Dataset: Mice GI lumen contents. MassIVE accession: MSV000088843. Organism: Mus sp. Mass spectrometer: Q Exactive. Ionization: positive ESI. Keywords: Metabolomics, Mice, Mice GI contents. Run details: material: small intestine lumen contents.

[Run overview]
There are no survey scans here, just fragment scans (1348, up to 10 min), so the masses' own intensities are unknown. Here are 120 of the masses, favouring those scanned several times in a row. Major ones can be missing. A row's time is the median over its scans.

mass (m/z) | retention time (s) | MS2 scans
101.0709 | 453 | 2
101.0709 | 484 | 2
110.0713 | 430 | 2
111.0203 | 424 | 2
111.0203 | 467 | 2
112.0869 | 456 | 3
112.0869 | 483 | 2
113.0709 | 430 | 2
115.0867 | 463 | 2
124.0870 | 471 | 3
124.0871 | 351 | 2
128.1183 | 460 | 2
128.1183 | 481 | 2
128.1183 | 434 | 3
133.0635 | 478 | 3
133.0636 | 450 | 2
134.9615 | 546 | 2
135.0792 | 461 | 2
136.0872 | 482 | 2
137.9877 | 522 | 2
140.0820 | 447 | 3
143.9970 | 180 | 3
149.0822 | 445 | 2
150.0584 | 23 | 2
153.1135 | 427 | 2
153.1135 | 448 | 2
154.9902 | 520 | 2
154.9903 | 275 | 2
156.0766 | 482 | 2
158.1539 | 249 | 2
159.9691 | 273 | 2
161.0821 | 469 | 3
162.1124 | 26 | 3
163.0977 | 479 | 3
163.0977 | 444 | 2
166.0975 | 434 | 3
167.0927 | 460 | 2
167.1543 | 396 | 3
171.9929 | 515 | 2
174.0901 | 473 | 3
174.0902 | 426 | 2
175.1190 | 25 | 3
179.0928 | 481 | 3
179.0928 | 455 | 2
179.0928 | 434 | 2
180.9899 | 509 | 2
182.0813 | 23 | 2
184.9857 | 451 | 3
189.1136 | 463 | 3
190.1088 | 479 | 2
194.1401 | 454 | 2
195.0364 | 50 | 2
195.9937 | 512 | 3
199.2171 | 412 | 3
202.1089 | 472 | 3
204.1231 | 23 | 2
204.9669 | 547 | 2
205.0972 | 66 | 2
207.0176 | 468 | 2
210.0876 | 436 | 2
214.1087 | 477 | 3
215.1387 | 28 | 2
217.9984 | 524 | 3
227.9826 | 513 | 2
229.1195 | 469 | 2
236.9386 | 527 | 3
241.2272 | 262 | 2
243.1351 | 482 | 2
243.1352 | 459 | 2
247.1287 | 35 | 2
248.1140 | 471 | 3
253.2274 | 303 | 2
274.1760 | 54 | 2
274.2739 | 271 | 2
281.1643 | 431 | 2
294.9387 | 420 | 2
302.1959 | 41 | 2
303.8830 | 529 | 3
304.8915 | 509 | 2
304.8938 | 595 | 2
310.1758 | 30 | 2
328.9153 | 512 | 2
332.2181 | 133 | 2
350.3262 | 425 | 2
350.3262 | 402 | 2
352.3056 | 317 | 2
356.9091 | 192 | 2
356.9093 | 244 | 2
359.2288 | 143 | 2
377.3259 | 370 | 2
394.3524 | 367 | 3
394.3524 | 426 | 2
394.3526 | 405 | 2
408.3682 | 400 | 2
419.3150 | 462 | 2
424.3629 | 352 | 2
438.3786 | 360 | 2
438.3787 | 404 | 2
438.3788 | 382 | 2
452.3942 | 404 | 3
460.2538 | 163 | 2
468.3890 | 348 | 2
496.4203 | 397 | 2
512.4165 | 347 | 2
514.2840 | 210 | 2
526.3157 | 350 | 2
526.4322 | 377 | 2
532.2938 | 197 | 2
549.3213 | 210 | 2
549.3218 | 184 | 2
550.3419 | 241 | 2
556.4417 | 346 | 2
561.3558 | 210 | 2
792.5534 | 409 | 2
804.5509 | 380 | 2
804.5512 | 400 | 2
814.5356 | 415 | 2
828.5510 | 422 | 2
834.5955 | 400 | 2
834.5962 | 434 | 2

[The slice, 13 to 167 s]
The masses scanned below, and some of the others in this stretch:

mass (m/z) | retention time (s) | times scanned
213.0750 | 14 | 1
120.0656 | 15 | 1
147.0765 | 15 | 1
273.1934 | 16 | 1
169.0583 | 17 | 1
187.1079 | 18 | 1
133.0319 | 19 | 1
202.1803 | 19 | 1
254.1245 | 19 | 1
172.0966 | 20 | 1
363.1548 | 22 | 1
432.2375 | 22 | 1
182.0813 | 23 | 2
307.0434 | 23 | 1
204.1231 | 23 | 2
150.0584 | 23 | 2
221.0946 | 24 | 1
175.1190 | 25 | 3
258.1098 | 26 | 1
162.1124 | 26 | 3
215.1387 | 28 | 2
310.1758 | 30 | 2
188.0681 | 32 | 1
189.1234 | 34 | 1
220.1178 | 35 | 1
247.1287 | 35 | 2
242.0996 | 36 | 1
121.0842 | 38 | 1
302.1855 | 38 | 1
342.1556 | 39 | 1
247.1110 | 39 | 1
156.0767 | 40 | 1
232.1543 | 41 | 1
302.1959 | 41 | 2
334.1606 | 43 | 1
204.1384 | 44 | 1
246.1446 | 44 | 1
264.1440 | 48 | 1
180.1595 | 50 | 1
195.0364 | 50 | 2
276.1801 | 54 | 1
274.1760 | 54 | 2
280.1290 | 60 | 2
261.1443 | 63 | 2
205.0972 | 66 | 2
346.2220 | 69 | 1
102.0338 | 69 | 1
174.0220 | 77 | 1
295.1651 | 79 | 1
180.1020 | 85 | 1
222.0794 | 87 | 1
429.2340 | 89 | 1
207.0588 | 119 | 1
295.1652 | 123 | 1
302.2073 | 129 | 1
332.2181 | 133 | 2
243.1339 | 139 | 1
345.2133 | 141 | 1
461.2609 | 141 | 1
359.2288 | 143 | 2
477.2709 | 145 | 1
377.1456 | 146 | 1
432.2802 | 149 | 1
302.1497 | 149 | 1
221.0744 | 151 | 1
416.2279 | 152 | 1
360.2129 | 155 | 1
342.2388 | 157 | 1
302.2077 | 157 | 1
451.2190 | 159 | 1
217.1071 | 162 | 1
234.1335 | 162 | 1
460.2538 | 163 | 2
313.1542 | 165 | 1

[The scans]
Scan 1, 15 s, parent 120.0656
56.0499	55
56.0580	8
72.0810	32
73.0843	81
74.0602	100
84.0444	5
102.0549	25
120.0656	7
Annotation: [M+H]+ of C4H9NO3; best candidate, uncertain: threonine, CC(O)C(N)C(=O)O. Likely class: Carboxylic acids and derivatives.
Peak assignments: m/z 120.0656 C4H10NO3+ (precursor); m/z 102.0549 C4H8NO2+ (H2O lost); m/z 84.0444 C4H6NO+ (2 H2O lost); m/z 74.0602 C3H8NO+ (CH2O2 lost); m/z 56.0499 C3H6N+ (CH2O2 + H2O lost)
Possible structures for C4H9NO3 [M+H]+ (probability): threonine, CC(O)C(N)C(=O)O (65%); something else (35%)

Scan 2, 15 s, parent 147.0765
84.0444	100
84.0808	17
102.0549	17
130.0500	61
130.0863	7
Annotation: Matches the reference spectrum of Glutamine. Formula C5H10N2O3, ion [M+H]+, structure N=C(O)CCC(N)C(=O)O.
Peak assignments: m/z 130.0500 C5H8NO3+ (NH3 lost); m/z 102.0549 C4H8NO2+ (CH3NO lost); m/z 84.0444 C4H6NO+ (CH5NO2 lost)

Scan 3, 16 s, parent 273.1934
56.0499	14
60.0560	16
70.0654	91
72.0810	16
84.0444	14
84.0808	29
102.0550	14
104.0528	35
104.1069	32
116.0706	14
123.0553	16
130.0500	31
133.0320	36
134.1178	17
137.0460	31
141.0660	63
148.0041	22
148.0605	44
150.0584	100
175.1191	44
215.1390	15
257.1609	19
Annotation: Fragments with one fitting formula: 141.0660 C6H9N2O2+, 134.1178 C6H16NO2+, 130.0500 C5H8NO3+, 123.0553 C6H7N2O+, 116.0706 C5H10NO2+, 104.1069 C5H14NO+, 102.0550 C4H8NO2+, 84.0808 C5H10N+, 84.0444 C4H6NO+, 72.0810 C4H10N+, 70.0654 C4H8N+, 56.0499 C3H6N+.

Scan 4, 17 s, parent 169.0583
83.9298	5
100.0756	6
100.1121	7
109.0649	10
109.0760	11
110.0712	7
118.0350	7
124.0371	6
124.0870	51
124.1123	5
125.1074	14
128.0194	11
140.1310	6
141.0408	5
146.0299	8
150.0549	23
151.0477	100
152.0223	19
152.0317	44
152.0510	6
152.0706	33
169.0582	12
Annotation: Elutes with scan 2, and together they fit one molecule, C5H10N2O3, as [M+H]+ there and [M+Na]+ here. [M+Na]+ of C5H10N2O3; best candidate, uncertain: Glutamine, NC(=O)CCC(N)C(=O)O.

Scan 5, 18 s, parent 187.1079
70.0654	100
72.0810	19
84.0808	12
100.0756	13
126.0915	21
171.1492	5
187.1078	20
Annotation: Tentatively Alanyl-proline, CC(N)C(=O)N1CCCC1C(=O)O or a related isomer (C8H14N2O3, [M+H]+). Likely class: Carboxylic acids and derivatives.
Peak assignments: m/z 187.1078 C8H15N2O3+ (precursor); m/z 126.0915 C7H12NO+ (CH3NO2 lost); m/z 100.0756 C5H10NO+ (C3H5NO2 lost); m/z 84.0808 C5H10N+ (C3H5NO3 lost); m/z 72.0810 C4H10N+ (C4H5NO3 lost); m/z 70.0654 C4H8N+ (C4H7NO3 lost)

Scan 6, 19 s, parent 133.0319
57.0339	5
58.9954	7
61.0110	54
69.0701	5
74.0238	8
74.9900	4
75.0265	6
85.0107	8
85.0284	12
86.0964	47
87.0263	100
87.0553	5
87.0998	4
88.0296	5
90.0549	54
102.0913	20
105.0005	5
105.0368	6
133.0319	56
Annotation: Precursor loses CH2O2 to 87.0263, CH4S to 85.0284. Fragments with one fitting formula: 85.0284 C4H5O2+, 69.0701 C5H9+.

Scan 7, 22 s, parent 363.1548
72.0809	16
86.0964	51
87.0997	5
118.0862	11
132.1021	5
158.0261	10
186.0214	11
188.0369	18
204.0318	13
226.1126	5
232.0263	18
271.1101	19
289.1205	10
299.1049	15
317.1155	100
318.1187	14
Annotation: Best ion formula, uncertain: C18H23N2O6+. Another ion of the same compound would help confirm this.

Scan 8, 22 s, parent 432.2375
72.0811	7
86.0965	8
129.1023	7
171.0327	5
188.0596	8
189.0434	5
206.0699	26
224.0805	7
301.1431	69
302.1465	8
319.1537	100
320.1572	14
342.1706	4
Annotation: Best ion formula, uncertain: C24H34NO6+. The call may need more than this one scan.
Peak assignments: m/z 342.1706 C20H24NO4+ (C4H10O2 lost); m/z 319.1537 C18H23O5+ (C6H11NO lost); m/z 301.1431 C18H21O4+ (C6H13NO2 lost); m/z 86.0965 C5H12N+; m/z 72.0811 C4H10N+

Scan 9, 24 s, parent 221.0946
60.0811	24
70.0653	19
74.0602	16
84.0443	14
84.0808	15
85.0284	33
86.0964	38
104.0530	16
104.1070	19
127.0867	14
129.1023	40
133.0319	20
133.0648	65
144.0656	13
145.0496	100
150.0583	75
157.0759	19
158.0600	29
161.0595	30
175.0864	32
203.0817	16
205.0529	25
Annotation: Fragments with one fitting formula: 144.0656 C6H10NO3+, 129.1023 C6H13N2O+, 127.0867 C6H11N2O+, 104.1070 C5H14NO+, 86.0964 C5H12N+, 85.0284 C4H5O2+, 84.0808 C5H10N+, 84.0443 C4H6NO+, 74.0602 C3H8NO+, 70.0653 C4H8N+, 60.0811 C3H10N+.

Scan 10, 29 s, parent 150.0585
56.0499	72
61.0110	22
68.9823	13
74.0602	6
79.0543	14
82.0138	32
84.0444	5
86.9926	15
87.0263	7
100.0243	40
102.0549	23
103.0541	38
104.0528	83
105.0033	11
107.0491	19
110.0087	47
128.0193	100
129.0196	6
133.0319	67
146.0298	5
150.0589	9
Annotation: Best structure, with high confidence: Methionine, CSCCC(N)C(=O)O (C5H11NO2S, [M+H]+). Much of the strong signal is not assigned to this ion.

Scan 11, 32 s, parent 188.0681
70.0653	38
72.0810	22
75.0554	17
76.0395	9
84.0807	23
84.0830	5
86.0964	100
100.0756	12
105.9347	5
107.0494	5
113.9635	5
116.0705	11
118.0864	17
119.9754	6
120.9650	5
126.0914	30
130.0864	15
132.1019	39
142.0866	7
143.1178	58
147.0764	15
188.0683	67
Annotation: Best ion formula, uncertain: C9H11NNaO2+. Possibly formed in the source. Much of the strong signal is not assigned to this ion.

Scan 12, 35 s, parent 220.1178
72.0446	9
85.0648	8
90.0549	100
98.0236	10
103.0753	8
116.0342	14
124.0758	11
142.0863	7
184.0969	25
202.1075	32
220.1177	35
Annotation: [M+H]+ of pantothenic acid (C9H17NO5); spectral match. CC(C)(CO)C(O)C(=O)NCCC(=O)O.
Peak assignments: m/z 220.1177 C9H18NO5+ (precursor); m/z 202.1075 C9H16NO4+ (H2O lost); m/z 184.0969 C9H14NO3+ (2 H2O lost); m/z 142.0863 C7H12NO2+ (C2H6O3 lost); m/z 124.0758 C7H10NO+; m/z 116.0342 C4H6NO3+ from *C(=O)NCCC(=O)O; m/z 103.0753 C5H11O2+ from *C(O)C(C)(C)CO; m/z 98.0236 C4H4NO2+; m/z 90.0549 C3H8NO2+ (C6H10O3 lost); m/z 85.0648 C5H9O+ (C4H9NO4 lost); m/z 72.0446 C3H6NO+ (C6H12O4 lost)

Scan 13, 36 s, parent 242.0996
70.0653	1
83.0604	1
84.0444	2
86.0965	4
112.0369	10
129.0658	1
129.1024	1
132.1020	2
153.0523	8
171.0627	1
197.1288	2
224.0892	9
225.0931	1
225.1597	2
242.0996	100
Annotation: Appears at about the same time as scan 12, and the two masses fit one molecule, C9H17NO5, as [M+H]+ there and [M+Na]+ here. Likely pantothenic acid, CC(C)(CO)C(O)C(=O)NCCC(=O)O (C9H17NO5, [M+Na]+).
Peak assignments: m/z 242.0996 C9H17NNaO5+ (precursor); m/z 224.0892 C9H15NNaO4+ (H2O lost); m/z 171.0627 C6H12NaO4+ (C3H5NO lost); m/z 153.0523 C6H10NaO3+ (C3H7NO2 lost); m/z 132.1020 C6H14NO2+ (C3H3NaO3 lost); m/z 112.0369 C3H7NNaO2+ (C6H10O3 lost); m/z 86.0965 C5H12N+ (C4H5NaO5 lost); m/z 84.0444 C4H6NO+ (C5H11NaO4 lost); m/z 70.0653 C4H8N+ (C5H9NaO5 lost)
Possible structures for C9H17NO5 [M+Na]+ (probability): pantothenic acid, CC(C)(CO)C(O)C(=O)NCCC(=O)O (81%); something else (19%)

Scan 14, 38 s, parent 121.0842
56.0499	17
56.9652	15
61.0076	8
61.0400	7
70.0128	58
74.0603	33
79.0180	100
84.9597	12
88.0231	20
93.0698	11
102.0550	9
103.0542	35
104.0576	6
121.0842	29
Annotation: Best ion formula, uncertain: C8H10N+. What was isolated is the M+1 isotope of that ion.

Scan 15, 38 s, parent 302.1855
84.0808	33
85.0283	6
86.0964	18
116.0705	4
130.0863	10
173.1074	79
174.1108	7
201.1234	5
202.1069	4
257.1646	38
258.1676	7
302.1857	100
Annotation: Formula candidates: C17H24N3O2+ 0.09. Precursor loses CH3NO to 257.1646. Fragments with one fitting formula: 173.1074 C11H13N2+, 130.0863 C6H12NO2+, 86.0964 C5H12N+, 85.0283 C4H5O2+, 84.0808 C5H10N+.

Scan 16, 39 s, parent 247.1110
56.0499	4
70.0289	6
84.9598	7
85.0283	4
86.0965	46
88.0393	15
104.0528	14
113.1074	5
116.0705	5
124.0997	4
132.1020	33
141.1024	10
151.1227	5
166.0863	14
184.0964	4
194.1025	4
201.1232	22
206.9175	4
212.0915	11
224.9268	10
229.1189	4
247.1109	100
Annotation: Best ion formula, uncertain: C10H19N2O3S+. A better scan would help confirm this.
Peak assignments: m/z 247.1109 C10H19N2O3S+ (precursor); m/z 201.1232 C9H17N2O3+ (CH2S lost); m/z 184.0964 C9H14NO3+ (CH5NS lost); m/z 166.0863 C9H12NO2+; m/z 151.1227 C9H15N2+ (CH4O3S lost); m/z 141.1024 C7H13N2O+ (C3H6O2S lost); m/z 132.1020 C6H14NO2+ (C4H5NOS lost); m/z 116.0705 C5H10NO2+ (C5H9NOS lost); m/z 113.1074 C6H13N2+ (C4H6O3S lost); m/z 104.0528 C4H10NS+ (C6H9NO3 lost); m/z 88.0393 C3H6NO2+ (C7H13NOS lost); m/z 86.0965 C5H12N+ (C5H7NO3S lost); m/z 85.0283 C4H5O2+ (C6H14N2OS lost); m/z 70.0289 C3H4NO+ (C7H15NO2S lost); m/z 56.0499 C3H6N+ (C7H13NO3S lost)
Possible structures for C10H18N2O3S [M+H]+ (probability): Prolyl-Methionine, CSCCC(NC(=O)C1CCCN1)C(=O)O (31%); something else (69%)

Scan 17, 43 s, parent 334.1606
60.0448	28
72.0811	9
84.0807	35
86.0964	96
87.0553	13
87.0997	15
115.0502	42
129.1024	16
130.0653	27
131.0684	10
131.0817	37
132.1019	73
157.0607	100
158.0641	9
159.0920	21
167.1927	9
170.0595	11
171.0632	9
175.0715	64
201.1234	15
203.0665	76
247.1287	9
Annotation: Likely formula C13H23N3O7 ([M+H]+, ion C13H24N3O7+).
Peak assignments: m/z 247.1287 C10H19N2O5+ (C3H5NO2 lost); m/z 203.0665 C7H11N2O5+ (C6H13NO2 lost); m/z 201.1234 C9H17N2O3+ (C4H7NO4 lost); m/z 175.0715 C6H11N2O4+ (C7H13NO3 lost); m/z 170.0595 C11H8NO+; m/z 159.0920 C10H11N2+; m/z 157.0607 C6H9N2O3+ (C7H15NO4 lost); m/z 132.1019 C6H14NO2+; m/z 131.0817 C5H11N2O2+; m/z 130.0653 C9H8N+; m/z 129.1024 C6H13N2O+; m/z 115.0502 C4H7N2O2+; m/z 87.0553 C3H7N2O+; m/z 86.0964 C5H12N+; m/z 84.0807 C5H10N+; m/z 72.0811 C4H10N+; m/z 60.0448 C2H6NO+
Possible structures for C13H23N3O7 [M+H]+ (probability): Ser-Asp-Leu, CC(C)CC(NC(=O)C(CC(=O)O)NC(=O)C(N)CO)C(=O)O (6%); Ser-Asp-Ile, CCC(C)C(NC(=O)C(CC(=O)O)NC(=O)C(N)CO)C(=O)O (5%); something else (89%)

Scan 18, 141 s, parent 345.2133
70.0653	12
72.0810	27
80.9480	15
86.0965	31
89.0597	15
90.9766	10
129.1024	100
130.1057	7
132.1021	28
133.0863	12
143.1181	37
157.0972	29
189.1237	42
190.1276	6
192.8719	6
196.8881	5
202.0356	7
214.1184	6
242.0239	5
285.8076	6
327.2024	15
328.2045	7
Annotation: Likely formula C15H28N4O5 ([M+H]+, ion C15H29N4O5+). Likely class: Polypeptides.
Peak assignments: m/z 327.2024 C15H27N4O4+ (H2O lost); m/z 214.1184 C9H16N3O3+ (C6H13NO2 lost); m/z 189.1237 C8H17N2O3+ (C7H12N2O2 lost); m/z 157.0972 C7H13N2O2+ (C8H16N2O3 lost); m/z 143.1181 C7H15N2O+; m/z 133.0863 C6H13O3+; m/z 132.1021 C6H14NO2+; m/z 129.1024 C6H13N2O+; m/z 89.0597 C4H9O2+; m/z 86.0965 C5H12N+; m/z 72.0810 C4H10N+; m/z 70.0653 C4H8N+

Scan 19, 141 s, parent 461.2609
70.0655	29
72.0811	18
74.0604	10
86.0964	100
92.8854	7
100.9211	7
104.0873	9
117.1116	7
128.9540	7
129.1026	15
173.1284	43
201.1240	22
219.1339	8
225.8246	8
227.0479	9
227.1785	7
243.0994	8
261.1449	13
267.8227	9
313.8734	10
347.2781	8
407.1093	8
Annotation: Likely formula C20H36N4O8 ([M+H]+, ion C20H37N4O8+).
Peak assignments: m/z 261.1449 C11H21N2O5+; m/z 227.1785 C17H23+; m/z 219.1339 C9H19N2O4+; m/z 201.1240 C9H17N2O3+; m/z 173.1284 C8H17N2O2+; m/z 129.1026 C6H13N2O+; m/z 86.0964 C5H12N+; m/z 74.0604 C3H8NO+; m/z 72.0811 C4H10N+; m/z 70.0655 C4H8N+

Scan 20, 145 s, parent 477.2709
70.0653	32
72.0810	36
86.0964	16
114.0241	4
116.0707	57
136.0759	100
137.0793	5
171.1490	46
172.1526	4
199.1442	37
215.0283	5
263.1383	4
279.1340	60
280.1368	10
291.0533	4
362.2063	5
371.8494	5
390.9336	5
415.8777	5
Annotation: Likely formula C24H36N4O6 ([M+H]+, ion C24H37N4O6+). Likely class: Polypeptides.
Peak assignments: m/z 362.2063 C19H28N3O4+ (C5H9NO2 lost); m/z 279.1340 C14H19N2O4+ (C10H18N2O2 lost); m/z 263.1383 C14H19N2O3+; m/z 199.1442 C10H19N2O2+; m/z 171.1490 C9H19N2O+; m/z 136.0759 C8H10NO+; m/z 116.0707 C5H10NO2+; m/z 86.0964 C5H12N+; m/z 72.0810 C4H10N+; m/z 70.0653 C4H8N+
Possible structures for C24H36N4O6 [M+H]+ (probability): CC(C)C(N)C(=O)NC(C(=O)NC(Cc1ccc(O)cc1)C(=O)N1CCCC1C(=O)O)C(C)C (in silico) (19%); something else (81%)

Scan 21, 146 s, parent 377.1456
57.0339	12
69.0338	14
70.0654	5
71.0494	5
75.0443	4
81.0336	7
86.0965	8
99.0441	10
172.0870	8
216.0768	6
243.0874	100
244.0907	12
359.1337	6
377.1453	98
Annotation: Formula C17H20N4O6, ion [M+H]+. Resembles Riboflavin (Cc1cc2nc3c(=O)[nH]c(=O)nc-3n(CC(O)C(O)C(O)CO)c2cc1C) but not peak for peak; possibly an isomer.
Peak assignments: m/z 377.1453 C17H21N4O6+ (precursor); m/z 243.0874 C12H11N4O2+ (C5H10O4 lost); m/z 216.0768 C11H10N3O2+ (C6H11NO4 lost); m/z 172.0870 C10H10N3+; m/z 99.0441 C5H7O2+; m/z 81.0336 C5H5O+; m/z 75.0443 C3H7O2+; m/z 71.0494 C4H7O+; m/z 69.0338 C4H5O+; m/z 57.0339 C3H5O+

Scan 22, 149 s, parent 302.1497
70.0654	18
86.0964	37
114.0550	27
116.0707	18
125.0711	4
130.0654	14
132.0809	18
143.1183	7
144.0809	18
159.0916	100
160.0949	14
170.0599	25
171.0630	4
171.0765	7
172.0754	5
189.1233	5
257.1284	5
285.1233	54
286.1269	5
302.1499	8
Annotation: Level 3: C16H19N3O3 | [M+H]+ | trp-pro or isomer | NC(Cc1c[nH]c2ccccc12)C(=O)N1CCCC1C(=O)O.
Peak assignments: m/z 302.1499 C16H20N3O3+ (precursor); m/z 285.1233 C16H17N2O3+ (NH3 lost); m/z 257.1284 C15H17N2O2+ (CH3NO lost); m/z 170.0599 C11H8NO+ (C5H12N2O2 lost); m/z 159.0916 C10H11N2+ (C6H9NO3 lost); m/z 144.0809 C10H10N+ (C6H10N2O3 lost); m/z 132.0809 C9H10N+ (C7H10N2O3 lost)

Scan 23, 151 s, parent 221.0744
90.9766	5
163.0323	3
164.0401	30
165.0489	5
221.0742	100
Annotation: Likely formula C11H12N2OS ([M+H]+, ion C11H13N2OS+).
Peak assignments: m/z 221.0742 C11H13N2OS+ (precursor); m/z 165.0489 C8H9N2S+ (C3H4O lost); m/z 164.0401 C8H8N2S+•; m/z 163.0323 C8H7N2S+ (C3H6O lost)
Possible structures for C11H12N2OS [M+H]+ (probability): 1-(1-methylbenzimidazol-2-yl)sulfanylpropan-2-one, CC(=O)CSc1nc2ccccc2n1C (7%); 1-[(6-methyl-1H-benzimidazol-2-yl)sulfanyl]propan-2-one, CC(=O)CSc1nc2ccc(C)cc2[nH]1 (6%); something else (87%)

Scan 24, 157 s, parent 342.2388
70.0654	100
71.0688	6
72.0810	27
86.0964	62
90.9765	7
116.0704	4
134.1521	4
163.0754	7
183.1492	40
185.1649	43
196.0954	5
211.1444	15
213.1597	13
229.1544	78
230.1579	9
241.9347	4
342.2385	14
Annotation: [M+H]+ of C17H31N3O4. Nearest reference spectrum diprotin A, CCC(C)C(N)C(=O)N1CCCC1C(=O)NC(C(=O)O)C(C)CC; the fit is partial, so an isomer is as likely.
Peak assignments: m/z 342.2385 C17H32N3O4+ (precursor); m/z 229.1544 C11H21N2O3+ (C6H11NO lost); m/z 211.1444 C11H19N2O2+ (C6H13NO2 lost); m/z 183.1492 C10H19N2O+ (C7H13NO3 lost); m/z 163.0754 C10H11O2+; m/z 116.0704 C5H10NO2+; m/z 86.0964 C5H12N+; m/z 72.0810 C4H10N+; m/z 70.0654 C4H8N+

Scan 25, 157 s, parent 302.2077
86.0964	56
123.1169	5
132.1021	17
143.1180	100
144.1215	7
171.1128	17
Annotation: Likely formula C14H27N3O4 ([M+H]+, ion C14H28N3O4+).
Peak assignments: m/z 171.1128 C8H15N2O2+ (C6H13NO2 lost); m/z 143.1180 C7H15N2O+ (C7H13NO3 lost); m/z 132.1021 C6H14NO2+ (C8H14N2O2 lost); m/z 123.1169 C9H15+ (C5H13N3O4 lost); m/z 86.0964 C5H12N+
Possible structures for C14H27N3O4 [M+H]+ (probability): Gly-Ile-Ile, CCC(C)C(NC(=O)C(NC(=O)CN)C(C)CC)C(=O)O (17%); Gly-Leu-Ile, CCC(C)C(NC(=O)C(CC(C)C)NC(=O)CN)C(=O)O (5%); Gly-Ile-Leu, CCC(C)C(NC(=O)CN)C(=O)NC(CC(C)C)C(=O)O (4%); something else (74%)

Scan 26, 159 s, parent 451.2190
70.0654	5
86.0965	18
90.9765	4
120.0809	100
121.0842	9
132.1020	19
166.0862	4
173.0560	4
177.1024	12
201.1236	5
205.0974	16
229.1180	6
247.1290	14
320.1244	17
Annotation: Likely formula C21H30N4O7 ([M+H]+, ion C21H31N4O7+). Likely class: Polypeptides.
Peak assignments: m/z 320.1244 C15H18N3O5+ (C6H13NO2 lost); m/z 247.1290 C10H19N2O5+; m/z 229.1180 C10H17N2O4+; m/z 205.0974 C11H13N2O2+; m/z 201.1236 C9H17N2O3+; m/z 177.1024 C10H13N2O+; m/z 173.0560 C6H9N2O4+; m/z 166.0862 C9H12NO2+; m/z 132.1020 C6H14NO2+; m/z 120.0809 C8H10N+; m/z 86.0965 C5H12N+; m/z 70.0654 C4H8N+
Possible structures for C21H30N4O7 [M+H]+ (probability): CCC(C)C(NC(=O)C(CC(=O)O)NC(=O)CNC(=O)C(N)Cc1ccccc1)C(=O)O (in silico) (12%); CC(C)CC(NC(=O)C(CC(=O)O)NC(=O)CNC(=O)C(N)Cc1ccccc1)C(=O)O (in silico) (3%); something else (85%)

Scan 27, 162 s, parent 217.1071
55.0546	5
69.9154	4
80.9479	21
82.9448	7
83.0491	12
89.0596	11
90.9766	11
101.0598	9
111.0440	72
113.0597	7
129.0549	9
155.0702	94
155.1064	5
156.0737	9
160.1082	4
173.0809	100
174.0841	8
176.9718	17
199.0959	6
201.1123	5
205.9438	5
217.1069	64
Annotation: The ion is C10H17O5+.
Peak assignments: m/z 217.1069 C10H17O5+ (precursor); m/z 199.0959 C10H15O4+ (H2O lost); m/z 173.0809 C8H13O4+ (C2H4O lost); m/z 155.1064 C9H15O2+ (CH2O3 lost); m/z 155.0702 C8H11O3+ (C2H6O2 lost); m/z 129.0549 C6H9O3+ (C4H8O2 lost); m/z 113.0597 C6H9O2+ (C4H8O3 lost); m/z 111.0440 C6H7O2+ (C4H10O3 lost); m/z 101.0598 C5H9O2+ (C5H8O3 lost); m/z 89.0596 C4H9O2+ (C6H8O3 lost); m/z 83.0491 C5H7O+ (C5H10O4 lost); m/z 55.0546 C4H7+ (C6H10O5 lost)

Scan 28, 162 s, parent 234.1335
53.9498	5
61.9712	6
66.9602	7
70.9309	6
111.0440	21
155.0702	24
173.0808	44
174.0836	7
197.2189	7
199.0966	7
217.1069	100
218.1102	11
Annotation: The ion is C10H20NO5+.
Peak assignments: m/z 217.1069 C10H17O5+ (NH3 lost); m/z 199.0966 C10H15O4+ (H2O + NH3 lost); m/z 173.0808 C8H13O4+ (C2H7NO lost); m/z 155.0702 C8H11O3+; m/z 111.0440 C6H7O2+

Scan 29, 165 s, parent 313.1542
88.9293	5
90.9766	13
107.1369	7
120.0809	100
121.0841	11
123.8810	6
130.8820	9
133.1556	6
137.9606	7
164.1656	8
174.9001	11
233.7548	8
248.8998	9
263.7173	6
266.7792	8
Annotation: Likely formula C18H20N2O3 ([M+H]+, ion C18H21N2O3+). Likely class: Carboxylic acids and derivatives.
Peak assignments: m/z 120.0809 C8H10N+ (C10H11NO3 lost)
Possible structures for C18H20N2O3 [M+H]+ (probability): Phe-Phe, NC(Cc1ccccc1)C(=O)NC(Cc1ccccc1)C(=O)O (34%); something else (66%)

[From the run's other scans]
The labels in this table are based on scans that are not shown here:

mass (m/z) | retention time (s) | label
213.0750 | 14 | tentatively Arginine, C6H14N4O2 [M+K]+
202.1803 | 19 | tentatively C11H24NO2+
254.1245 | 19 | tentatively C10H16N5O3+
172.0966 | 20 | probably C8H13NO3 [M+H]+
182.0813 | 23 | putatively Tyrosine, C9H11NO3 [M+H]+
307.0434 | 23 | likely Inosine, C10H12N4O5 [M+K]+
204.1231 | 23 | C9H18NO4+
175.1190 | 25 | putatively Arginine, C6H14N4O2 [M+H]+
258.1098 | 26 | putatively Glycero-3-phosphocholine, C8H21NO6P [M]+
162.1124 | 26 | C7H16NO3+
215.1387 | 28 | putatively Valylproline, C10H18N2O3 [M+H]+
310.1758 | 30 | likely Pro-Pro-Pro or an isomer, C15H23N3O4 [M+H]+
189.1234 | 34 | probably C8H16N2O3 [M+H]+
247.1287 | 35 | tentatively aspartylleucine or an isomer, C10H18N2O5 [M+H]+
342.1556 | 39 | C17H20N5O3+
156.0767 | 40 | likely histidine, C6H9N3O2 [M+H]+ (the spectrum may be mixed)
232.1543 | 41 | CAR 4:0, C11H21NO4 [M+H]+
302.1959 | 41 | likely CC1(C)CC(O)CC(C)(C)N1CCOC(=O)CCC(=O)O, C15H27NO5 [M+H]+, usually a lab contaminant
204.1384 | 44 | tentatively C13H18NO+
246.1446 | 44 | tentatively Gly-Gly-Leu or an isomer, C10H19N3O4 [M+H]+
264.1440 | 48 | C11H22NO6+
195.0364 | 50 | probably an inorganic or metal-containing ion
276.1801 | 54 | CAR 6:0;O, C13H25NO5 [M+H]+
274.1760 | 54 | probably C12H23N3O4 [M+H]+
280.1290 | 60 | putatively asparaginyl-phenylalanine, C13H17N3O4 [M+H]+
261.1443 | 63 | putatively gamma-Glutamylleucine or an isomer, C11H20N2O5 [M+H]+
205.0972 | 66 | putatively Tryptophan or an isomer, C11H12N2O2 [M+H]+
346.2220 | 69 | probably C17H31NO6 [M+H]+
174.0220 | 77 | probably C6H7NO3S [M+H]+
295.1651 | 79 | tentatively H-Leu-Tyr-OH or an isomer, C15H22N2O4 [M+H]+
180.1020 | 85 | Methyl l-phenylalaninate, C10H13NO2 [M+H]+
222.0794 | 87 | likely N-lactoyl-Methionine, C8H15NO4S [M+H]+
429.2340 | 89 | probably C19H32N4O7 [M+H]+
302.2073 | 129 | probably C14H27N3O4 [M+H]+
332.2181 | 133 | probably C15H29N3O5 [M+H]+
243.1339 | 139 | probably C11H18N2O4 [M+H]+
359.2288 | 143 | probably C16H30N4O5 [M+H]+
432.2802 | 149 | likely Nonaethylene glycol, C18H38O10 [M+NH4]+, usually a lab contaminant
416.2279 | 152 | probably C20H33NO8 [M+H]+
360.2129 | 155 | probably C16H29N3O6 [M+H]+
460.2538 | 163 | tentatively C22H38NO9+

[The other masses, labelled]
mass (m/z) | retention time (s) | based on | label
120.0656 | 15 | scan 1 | tentatively threonine, C4H9NO3 [M+H]+
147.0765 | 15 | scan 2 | putatively Glutamine, C5H10N2O3 [M+H]+
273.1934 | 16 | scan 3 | unlabelled
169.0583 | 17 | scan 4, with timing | probably [M+Na]+ of the molecule that gives 147.0765 (putatively Glutamine)
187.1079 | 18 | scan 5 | tentatively Alanyl-proline or an isomer, C8H14N2O3 [M+H]+
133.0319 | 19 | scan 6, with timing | probably [M+H-NH3]+ of the molecule that gives 150.0584 (likely Methionine)
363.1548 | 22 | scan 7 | tentatively C18H23N2O6+
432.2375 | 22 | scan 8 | tentatively C24H34NO6+
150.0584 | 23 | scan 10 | likely Methionine, C5H11NO2S [M+H]+ (the spectrum may be mixed)
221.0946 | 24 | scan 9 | unlabelled
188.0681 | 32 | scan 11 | tentatively C9H11NNaO2+ (the spectrum may be mixed)
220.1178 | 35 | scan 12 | putatively pantothenic acid, C9H17NO5 [M+H]+
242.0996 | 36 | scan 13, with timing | probably [M+Na]+ of the molecule that gives 220.1178 (putatively pantothenic acid)
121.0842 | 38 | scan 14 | perhaps an isotope peak of C8H10N+
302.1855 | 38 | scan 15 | unlabelled
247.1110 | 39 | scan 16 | tentatively C10H19N2O3S+
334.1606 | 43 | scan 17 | probably C13H23N3O7 [M+H]+
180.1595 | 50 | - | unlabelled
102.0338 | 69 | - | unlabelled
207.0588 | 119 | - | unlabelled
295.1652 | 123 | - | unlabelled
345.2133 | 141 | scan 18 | probably C15H28N4O5 [M+H]+
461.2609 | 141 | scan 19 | probably C20H36N4O8 [M+H]+
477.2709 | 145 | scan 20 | probably C24H36N4O6 [M+H]+
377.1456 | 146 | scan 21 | tentatively Riboflavin or an isomer, C17H20N4O6 [M+H]+
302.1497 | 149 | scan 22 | tentatively trp-pro or an isomer, C16H19N3O3 [M+H]+
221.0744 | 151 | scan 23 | probably C11H12N2OS [M+H]+
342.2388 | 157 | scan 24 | tentatively diprotin A or an isomer, C17H31N3O4 [M+H]+
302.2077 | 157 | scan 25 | probably C14H27N3O4 [M+H]+
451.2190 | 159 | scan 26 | probably C21H30N4O7 [M+H]+
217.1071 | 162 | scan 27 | C10H17O5+
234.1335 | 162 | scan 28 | C10H20NO5+
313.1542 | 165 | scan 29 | probably C18H20N2O3 [M+H]+

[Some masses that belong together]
- At 15 s, 2 masses probably come from one molecule, putatively Glutamine (C5H10N2O3): 147.0765 [M+H]+ and 169.0583 [M+Na]+.
- At 23 s, 2 masses probably come from one molecule, likely Methionine (C5H11NO2S): 150.0584 [M+H]+ and 133.0319 [M+H-NH3]+.
- At 35 s, 2 masses probably come from one molecule, putatively pantothenic acid (C9H17NO5): 220.1178 [M+H]+ and 242.0996 [M+Na]+.